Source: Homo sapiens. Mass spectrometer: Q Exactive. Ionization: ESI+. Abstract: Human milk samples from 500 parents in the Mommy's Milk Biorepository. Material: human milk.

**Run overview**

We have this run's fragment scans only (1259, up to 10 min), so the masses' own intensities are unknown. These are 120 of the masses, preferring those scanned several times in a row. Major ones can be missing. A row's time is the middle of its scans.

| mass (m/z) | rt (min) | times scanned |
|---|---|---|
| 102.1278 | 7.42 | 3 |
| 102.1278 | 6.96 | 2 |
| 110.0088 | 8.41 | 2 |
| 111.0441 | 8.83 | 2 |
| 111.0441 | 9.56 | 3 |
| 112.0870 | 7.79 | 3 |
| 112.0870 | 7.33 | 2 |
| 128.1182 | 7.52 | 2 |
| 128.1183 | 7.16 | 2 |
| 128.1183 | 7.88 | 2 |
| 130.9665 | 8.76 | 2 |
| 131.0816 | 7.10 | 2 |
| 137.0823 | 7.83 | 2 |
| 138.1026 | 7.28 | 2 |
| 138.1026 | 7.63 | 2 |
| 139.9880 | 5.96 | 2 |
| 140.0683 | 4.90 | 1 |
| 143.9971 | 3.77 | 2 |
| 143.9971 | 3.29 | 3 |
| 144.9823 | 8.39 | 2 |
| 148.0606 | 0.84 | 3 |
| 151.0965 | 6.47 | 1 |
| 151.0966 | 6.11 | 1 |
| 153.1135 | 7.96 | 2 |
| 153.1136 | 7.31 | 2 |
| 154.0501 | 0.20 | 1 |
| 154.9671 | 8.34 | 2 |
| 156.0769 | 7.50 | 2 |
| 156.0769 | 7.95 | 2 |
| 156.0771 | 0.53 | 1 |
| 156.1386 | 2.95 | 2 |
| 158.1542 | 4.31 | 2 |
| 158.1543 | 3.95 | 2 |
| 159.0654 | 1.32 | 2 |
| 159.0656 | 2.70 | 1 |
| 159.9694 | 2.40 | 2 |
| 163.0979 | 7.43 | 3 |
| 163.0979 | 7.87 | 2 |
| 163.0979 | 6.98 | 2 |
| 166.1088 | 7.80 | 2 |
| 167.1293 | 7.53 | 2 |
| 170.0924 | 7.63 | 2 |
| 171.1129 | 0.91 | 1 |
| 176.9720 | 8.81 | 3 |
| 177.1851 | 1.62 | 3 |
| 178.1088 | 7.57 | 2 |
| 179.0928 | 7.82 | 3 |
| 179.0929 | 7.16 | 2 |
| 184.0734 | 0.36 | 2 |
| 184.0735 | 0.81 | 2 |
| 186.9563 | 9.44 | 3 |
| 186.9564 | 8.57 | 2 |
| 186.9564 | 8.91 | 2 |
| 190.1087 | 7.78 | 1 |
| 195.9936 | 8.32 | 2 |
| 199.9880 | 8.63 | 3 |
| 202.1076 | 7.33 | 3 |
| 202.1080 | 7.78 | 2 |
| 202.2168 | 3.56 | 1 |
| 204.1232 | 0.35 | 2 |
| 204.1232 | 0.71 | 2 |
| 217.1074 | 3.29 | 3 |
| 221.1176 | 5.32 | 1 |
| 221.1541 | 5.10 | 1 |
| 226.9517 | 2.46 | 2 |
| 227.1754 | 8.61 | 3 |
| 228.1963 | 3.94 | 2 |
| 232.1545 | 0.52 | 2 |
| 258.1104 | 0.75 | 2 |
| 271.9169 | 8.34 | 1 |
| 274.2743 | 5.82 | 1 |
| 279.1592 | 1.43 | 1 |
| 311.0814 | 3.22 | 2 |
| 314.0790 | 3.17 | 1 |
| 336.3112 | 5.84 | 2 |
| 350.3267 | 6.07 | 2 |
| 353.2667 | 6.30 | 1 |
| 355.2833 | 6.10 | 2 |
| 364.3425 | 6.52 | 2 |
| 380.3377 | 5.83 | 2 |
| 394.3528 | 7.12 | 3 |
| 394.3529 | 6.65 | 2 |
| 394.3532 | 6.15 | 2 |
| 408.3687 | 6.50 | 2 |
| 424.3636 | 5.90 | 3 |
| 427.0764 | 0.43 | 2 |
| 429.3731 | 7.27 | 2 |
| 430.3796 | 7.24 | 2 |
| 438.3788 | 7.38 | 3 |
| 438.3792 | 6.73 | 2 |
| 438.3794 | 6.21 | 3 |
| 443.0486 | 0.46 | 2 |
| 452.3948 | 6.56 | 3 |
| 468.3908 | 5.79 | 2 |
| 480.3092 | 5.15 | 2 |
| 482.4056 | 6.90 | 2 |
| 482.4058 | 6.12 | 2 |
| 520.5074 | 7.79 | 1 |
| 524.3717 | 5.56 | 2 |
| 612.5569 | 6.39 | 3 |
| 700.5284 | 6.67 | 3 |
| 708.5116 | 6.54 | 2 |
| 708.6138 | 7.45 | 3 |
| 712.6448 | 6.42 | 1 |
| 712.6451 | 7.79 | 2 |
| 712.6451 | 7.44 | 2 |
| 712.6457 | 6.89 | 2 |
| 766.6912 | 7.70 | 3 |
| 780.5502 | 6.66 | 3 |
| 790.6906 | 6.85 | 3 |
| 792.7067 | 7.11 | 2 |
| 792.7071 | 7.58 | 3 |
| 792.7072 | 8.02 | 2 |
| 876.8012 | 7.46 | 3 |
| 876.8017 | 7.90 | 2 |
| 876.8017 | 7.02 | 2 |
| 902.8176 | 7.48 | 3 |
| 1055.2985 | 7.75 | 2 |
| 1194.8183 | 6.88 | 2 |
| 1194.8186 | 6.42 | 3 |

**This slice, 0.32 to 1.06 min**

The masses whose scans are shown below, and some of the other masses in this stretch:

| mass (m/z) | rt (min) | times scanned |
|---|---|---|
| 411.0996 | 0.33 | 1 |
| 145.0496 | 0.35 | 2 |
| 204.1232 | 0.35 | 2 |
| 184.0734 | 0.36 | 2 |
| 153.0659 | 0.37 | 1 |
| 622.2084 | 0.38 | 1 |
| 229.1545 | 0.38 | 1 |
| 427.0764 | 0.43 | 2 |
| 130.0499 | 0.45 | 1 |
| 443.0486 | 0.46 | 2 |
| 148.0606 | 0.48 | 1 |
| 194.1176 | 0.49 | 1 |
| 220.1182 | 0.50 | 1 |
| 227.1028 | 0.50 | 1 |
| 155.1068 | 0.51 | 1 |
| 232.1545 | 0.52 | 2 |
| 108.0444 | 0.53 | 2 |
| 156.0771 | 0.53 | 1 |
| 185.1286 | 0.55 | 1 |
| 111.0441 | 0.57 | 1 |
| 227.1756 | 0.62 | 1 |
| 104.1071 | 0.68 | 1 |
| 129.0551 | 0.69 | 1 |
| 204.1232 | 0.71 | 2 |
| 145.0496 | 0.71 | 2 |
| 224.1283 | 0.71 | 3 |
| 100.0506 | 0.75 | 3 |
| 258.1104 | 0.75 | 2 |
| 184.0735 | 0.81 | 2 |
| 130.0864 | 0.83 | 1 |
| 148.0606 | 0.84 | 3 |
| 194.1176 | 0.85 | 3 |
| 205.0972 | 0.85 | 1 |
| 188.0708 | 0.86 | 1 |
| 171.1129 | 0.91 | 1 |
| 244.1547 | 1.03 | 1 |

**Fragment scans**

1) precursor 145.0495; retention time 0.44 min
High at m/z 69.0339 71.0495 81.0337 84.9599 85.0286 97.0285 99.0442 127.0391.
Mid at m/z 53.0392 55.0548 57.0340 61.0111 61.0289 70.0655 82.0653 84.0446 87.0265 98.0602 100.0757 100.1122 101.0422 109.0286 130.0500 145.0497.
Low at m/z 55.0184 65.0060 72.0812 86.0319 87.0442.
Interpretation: Assigned ions: 99.0442 C5H7O2+, 85.0286 C4H5O2+. Composition C6H9O4+; not identified further.

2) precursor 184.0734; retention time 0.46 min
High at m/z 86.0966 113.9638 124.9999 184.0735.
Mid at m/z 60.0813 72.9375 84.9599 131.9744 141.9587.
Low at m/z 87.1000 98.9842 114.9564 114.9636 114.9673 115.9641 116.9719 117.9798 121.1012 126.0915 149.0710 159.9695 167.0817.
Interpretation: Fragment formulas: 124.9999 C2H6O4P+, 86.0966 C5H12N+, 60.0813 C3H10N+. Composition C5H15NO4P+; not identified further. Class: Organonitrogen compounds.

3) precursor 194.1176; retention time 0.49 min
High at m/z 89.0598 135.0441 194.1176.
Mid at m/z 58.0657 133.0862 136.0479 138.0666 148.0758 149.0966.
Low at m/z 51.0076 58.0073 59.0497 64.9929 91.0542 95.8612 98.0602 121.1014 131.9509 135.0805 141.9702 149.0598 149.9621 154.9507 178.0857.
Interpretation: Fragments: 148.0758 C9H10NO+, 135.0441 C8H7O2+, 58.0657 C3H8N+. Composition C11H16NO2+; not identified further.
Ranked candidates: 22% (3-carboxyphenyl)methyl-trimethylazanium, C[N+](C)(C)Cc1cccc(C(=O)O)c1 as [M]+; 17% (4-carboxyphenyl)methyl-trimethylazanium, C[N+](C)(C)Cc1ccc(C(=O)O)cc1 as [M]+; 11% 1,3-Benzodioxolylbutanamine, CCC(N)Cc1ccc2c(c1)OCO2 as [M+H]+; 3% C[N+](C)(C)CC(=O)c1ccc(O)cc1 as [M]+ (in silico); 47% not listed

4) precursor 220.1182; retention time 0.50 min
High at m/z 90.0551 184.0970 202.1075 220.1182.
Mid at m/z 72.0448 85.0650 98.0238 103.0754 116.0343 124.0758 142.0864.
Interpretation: Fragments: 202.1075 C9H16NO4+, 184.0970 C9H14NO3+, 116.0343 C4H6NO3+, 90.0551 C3H8NO2+. Level 2: pantothenic acid | C9H17NO5 | [M+H]+ | CC(C)(CO)C(O)C(=O)NCCC(=O)O. Class: Organic oxygen compounds / Organooxygen compounds.

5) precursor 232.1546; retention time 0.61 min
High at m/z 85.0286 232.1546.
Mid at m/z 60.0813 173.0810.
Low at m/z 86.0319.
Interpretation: Losses: C3H9N (trimethylamine) to 173.0810. Diagnostic: 85.0286 acylcarnitine marker, 60.0813 protonated trimethylamine. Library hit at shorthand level: CAR 4:0 | C11H21NO4 | [M+H]+. Belongs to acylcarnitine.

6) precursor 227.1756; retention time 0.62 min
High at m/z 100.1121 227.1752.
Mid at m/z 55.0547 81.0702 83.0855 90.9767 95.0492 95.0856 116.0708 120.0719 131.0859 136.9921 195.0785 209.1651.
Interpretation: Assigned ions: 209.1651 C12H21N2O+, 116.0708 C5H10NO2+, 100.1121 C6H14N+, 95.0856 C7H11+. Composition C12H23N2O2+; not identified further.

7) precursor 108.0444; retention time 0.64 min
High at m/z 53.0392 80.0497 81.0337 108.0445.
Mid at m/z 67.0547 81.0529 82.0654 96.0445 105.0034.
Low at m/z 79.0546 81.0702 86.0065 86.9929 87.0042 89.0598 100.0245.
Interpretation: Assigned ions: 81.0337 C5H5O+, 80.0497 C5H6N+, 53.0392 C4H5+. Composition C6H6NO+; not identified further.
Ranked candidates: 18% 3-amino-4-hydroxycyclohexa-2,5-dien-1-one, NC1=CC(=O)C=CC1O as [M+H-H2O]+; 5% Pyridine-3-carbaldehyde, O=Cc1cccnc1 as [M+H]+; 77% not listed

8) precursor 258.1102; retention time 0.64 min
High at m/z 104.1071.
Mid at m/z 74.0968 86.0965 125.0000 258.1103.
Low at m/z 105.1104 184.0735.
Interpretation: Peaks explained: 184.0735 C5H15NO4P+, 125.0000 C2H6O4P+, 104.1071 C5H14NO+, 86.0965 C5H12N+, 74.0968 C4H12N+. Composition C8H21NO6P+; not identified further. Class: Glycerophospholipids.

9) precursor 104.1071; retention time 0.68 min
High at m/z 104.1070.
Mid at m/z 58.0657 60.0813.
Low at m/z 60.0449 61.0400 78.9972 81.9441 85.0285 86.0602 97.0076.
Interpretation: Composition C5H14NO+; not identified further. Class: Organonitrogen compounds. May be an in-source fragment.

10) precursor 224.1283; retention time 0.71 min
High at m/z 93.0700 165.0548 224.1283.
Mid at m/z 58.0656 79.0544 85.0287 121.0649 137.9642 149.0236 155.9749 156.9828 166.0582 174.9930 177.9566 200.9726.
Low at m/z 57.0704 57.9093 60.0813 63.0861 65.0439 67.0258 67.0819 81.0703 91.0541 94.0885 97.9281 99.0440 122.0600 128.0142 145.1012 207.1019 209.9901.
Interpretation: Assigned ions: 165.0548 C9H9O3+, 121.0649 C8H9O+, 93.0700 C7H9+. Composition C12H18NO3+; not identified further.

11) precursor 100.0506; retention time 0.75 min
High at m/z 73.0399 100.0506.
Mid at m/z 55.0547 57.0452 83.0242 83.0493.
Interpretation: Fragments: 83.0242 C3H3N2O+, 73.0399 C2H5N2O+, 57.0452 C2H5N2+. Likely formula C3H5N3O ([M+H]+, ion C3H6N3O+).
Ranked candidates for C3H5N3O [M+H]+: 13% cyanomethylurea, N#CCNC(N)=O; 7% 5-amino-1H-imidazol-4-ol, Nc1[nH]cnc1O; 6% N=C1OC(=N)C1N (in silico); 5% 4-amino-1,3-dihydroimidazol-2-one, Nc1c[nH]c(=O)[nH]1; 5% 2,5-dihydro-1H-1,3,5-triazin-6-one, O=C1NC=NCN1; 64% not listed

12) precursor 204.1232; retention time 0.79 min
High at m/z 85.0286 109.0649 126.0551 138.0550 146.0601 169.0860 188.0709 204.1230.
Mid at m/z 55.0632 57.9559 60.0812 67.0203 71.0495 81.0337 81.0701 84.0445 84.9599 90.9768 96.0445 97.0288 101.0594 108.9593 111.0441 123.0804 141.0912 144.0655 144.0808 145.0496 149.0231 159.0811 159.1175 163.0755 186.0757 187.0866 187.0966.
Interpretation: Fragments: 126.0551 C6H8NO2+, 85.0286 C4H5O2+. Composition C9H18NO4+; not identified further.
Ranked candidates: 11% Acetylcarnitine, CC(=O)OC(CC(=O)O)C[N+](C)(C)C as [M+H]+; 3% 4-acetyloxy-4-oxo-1-(trimethylazaniumyl)butan-2-olate, CC(=O)OC(=O)CC([O-])C[N+](C)(C)C as [M+H]+; 86% not listed

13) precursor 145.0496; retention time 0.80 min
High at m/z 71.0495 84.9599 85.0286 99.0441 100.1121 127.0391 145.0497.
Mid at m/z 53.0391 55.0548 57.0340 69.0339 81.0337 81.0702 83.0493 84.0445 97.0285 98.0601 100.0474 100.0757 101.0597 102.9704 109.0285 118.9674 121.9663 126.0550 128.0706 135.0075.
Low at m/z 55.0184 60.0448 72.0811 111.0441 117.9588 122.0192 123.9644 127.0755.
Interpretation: Peaks explained: 127.0391 C6H7O3+, 99.0441 C5H7O2+, 85.0286 C4H5O2+, 71.0495 C4H7O+. Composition C6H9O4+; not identified further.

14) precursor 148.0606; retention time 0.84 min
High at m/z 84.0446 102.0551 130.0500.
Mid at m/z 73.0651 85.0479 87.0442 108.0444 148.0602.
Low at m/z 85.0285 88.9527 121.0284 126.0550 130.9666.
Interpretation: Assigned ions: 130.0500 C5H8NO3+, 102.0551 C4H8NO2+, 84.0446 C4H6NO+. glutamic acid, C5H9NO4, [M+H]+, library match (level 2). SMILES C(=O)(O)CCC(N)C(=O)O. (Organic acids and derivatives > Carboxylic acids and derivatives)

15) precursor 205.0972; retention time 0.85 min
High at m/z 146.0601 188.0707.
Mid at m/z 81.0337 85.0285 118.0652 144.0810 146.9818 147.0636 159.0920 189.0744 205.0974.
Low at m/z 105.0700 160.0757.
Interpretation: The precursor loses H3N (ammonia) to 188.0707. Tentative: Tryptophan (C11H12N2O2, [M+H]+), NC(Cc1c[nH]c2ccccc12)C(=O)O, or a close isomer. Could also be O=C(O)CNCc1c[nH]c2ccccc12. Belongs to Organoheterocyclic compounds > Indoles and derivatives.

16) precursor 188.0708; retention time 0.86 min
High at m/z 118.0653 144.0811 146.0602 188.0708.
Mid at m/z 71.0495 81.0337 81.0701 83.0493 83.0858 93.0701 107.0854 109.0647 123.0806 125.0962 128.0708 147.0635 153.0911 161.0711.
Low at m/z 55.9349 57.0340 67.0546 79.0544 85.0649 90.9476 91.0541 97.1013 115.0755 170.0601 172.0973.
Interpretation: Elutes with scan 15, and together they fit one molecule, C11H12N2O2, as [M+H]+ there and [M+H-NH3]+ here. So this ion is probably C11H10NO2+.

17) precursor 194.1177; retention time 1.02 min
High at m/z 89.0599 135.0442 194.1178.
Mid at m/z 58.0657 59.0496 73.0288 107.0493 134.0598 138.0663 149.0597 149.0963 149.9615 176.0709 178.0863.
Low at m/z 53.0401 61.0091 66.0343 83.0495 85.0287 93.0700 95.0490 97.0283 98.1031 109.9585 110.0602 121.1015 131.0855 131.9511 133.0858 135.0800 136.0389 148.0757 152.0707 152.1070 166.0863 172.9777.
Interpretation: Fragment formulas: 178.0863 C10H12NO2+, 149.0597 C9H9O2+, 135.0442 C8H7O2+, 134.0598 C8H8NO+, 59.0496 C3H7O+, 58.0657 C3H8N+. Composition C11H16NO2+; not identified further.

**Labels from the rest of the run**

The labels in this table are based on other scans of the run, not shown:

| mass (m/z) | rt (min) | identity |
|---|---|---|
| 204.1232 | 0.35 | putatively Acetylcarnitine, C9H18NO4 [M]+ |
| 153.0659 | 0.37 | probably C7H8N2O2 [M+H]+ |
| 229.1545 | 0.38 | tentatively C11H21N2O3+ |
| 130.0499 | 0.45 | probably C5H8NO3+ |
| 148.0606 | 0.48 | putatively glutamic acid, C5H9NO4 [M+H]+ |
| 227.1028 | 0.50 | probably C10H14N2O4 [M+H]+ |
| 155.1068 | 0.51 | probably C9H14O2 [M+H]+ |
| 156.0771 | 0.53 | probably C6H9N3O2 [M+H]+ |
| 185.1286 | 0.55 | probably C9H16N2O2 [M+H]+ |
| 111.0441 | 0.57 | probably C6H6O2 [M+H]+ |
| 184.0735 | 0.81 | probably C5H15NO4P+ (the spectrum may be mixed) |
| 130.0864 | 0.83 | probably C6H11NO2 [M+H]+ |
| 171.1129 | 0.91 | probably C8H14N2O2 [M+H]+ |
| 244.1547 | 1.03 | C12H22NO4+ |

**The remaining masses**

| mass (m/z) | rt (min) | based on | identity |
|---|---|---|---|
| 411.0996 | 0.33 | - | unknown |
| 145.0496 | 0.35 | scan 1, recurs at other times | C6H9O4+ (perhaps background, or a peak's tail) |
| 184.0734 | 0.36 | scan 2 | C5H15NO4P+ |
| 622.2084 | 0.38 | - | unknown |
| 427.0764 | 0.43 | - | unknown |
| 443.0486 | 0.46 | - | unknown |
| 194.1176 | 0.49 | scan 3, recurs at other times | C11H16NO2+ (perhaps background, or a peak's tail) |
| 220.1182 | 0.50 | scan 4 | putatively pantothenic acid, C9H17NO5 [M+H]+ |
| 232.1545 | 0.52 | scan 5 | putatively CAR 4:0, C11H21NO4 [M+H]+ |
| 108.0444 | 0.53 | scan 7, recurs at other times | C6H6NO+ (perhaps background, or a peak's tail) |
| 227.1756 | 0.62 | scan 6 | C12H23N2O2+ |
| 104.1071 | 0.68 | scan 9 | C5H14NO+ |
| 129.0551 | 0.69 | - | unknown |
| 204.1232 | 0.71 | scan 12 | C9H18NO4+ |
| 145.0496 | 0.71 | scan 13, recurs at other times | C6H9O4+ (perhaps background, or a peak's tail) |
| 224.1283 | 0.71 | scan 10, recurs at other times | C12H18NO3+ (perhaps background, or a peak's tail) |
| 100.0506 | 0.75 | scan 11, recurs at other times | probably C3H5N3O [M+H]+ (perhaps background, or a peak's tail) |
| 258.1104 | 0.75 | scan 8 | C8H21NO6P+ |
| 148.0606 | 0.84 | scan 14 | putatively glutamic acid, C5H9NO4 [M+H]+ |
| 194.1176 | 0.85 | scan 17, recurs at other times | C11H16NO2+ (perhaps background, or a peak's tail) |
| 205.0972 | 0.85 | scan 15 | tentatively Tryptophan or an isomer, C11H12N2O2 [M+H]+ |
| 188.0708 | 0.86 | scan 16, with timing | probably [M+H-NH3]+ of the molecule that gives 205.0972 (tentatively Tryptophan or an isomer) |

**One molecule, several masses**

- At 0.85 min, 2 masses probably come from one molecule, tentatively Tryptophan or an isomer (C11H12N2O2): 205.0972 [M+H]+ and 188.0708 [M+H-NH3]+.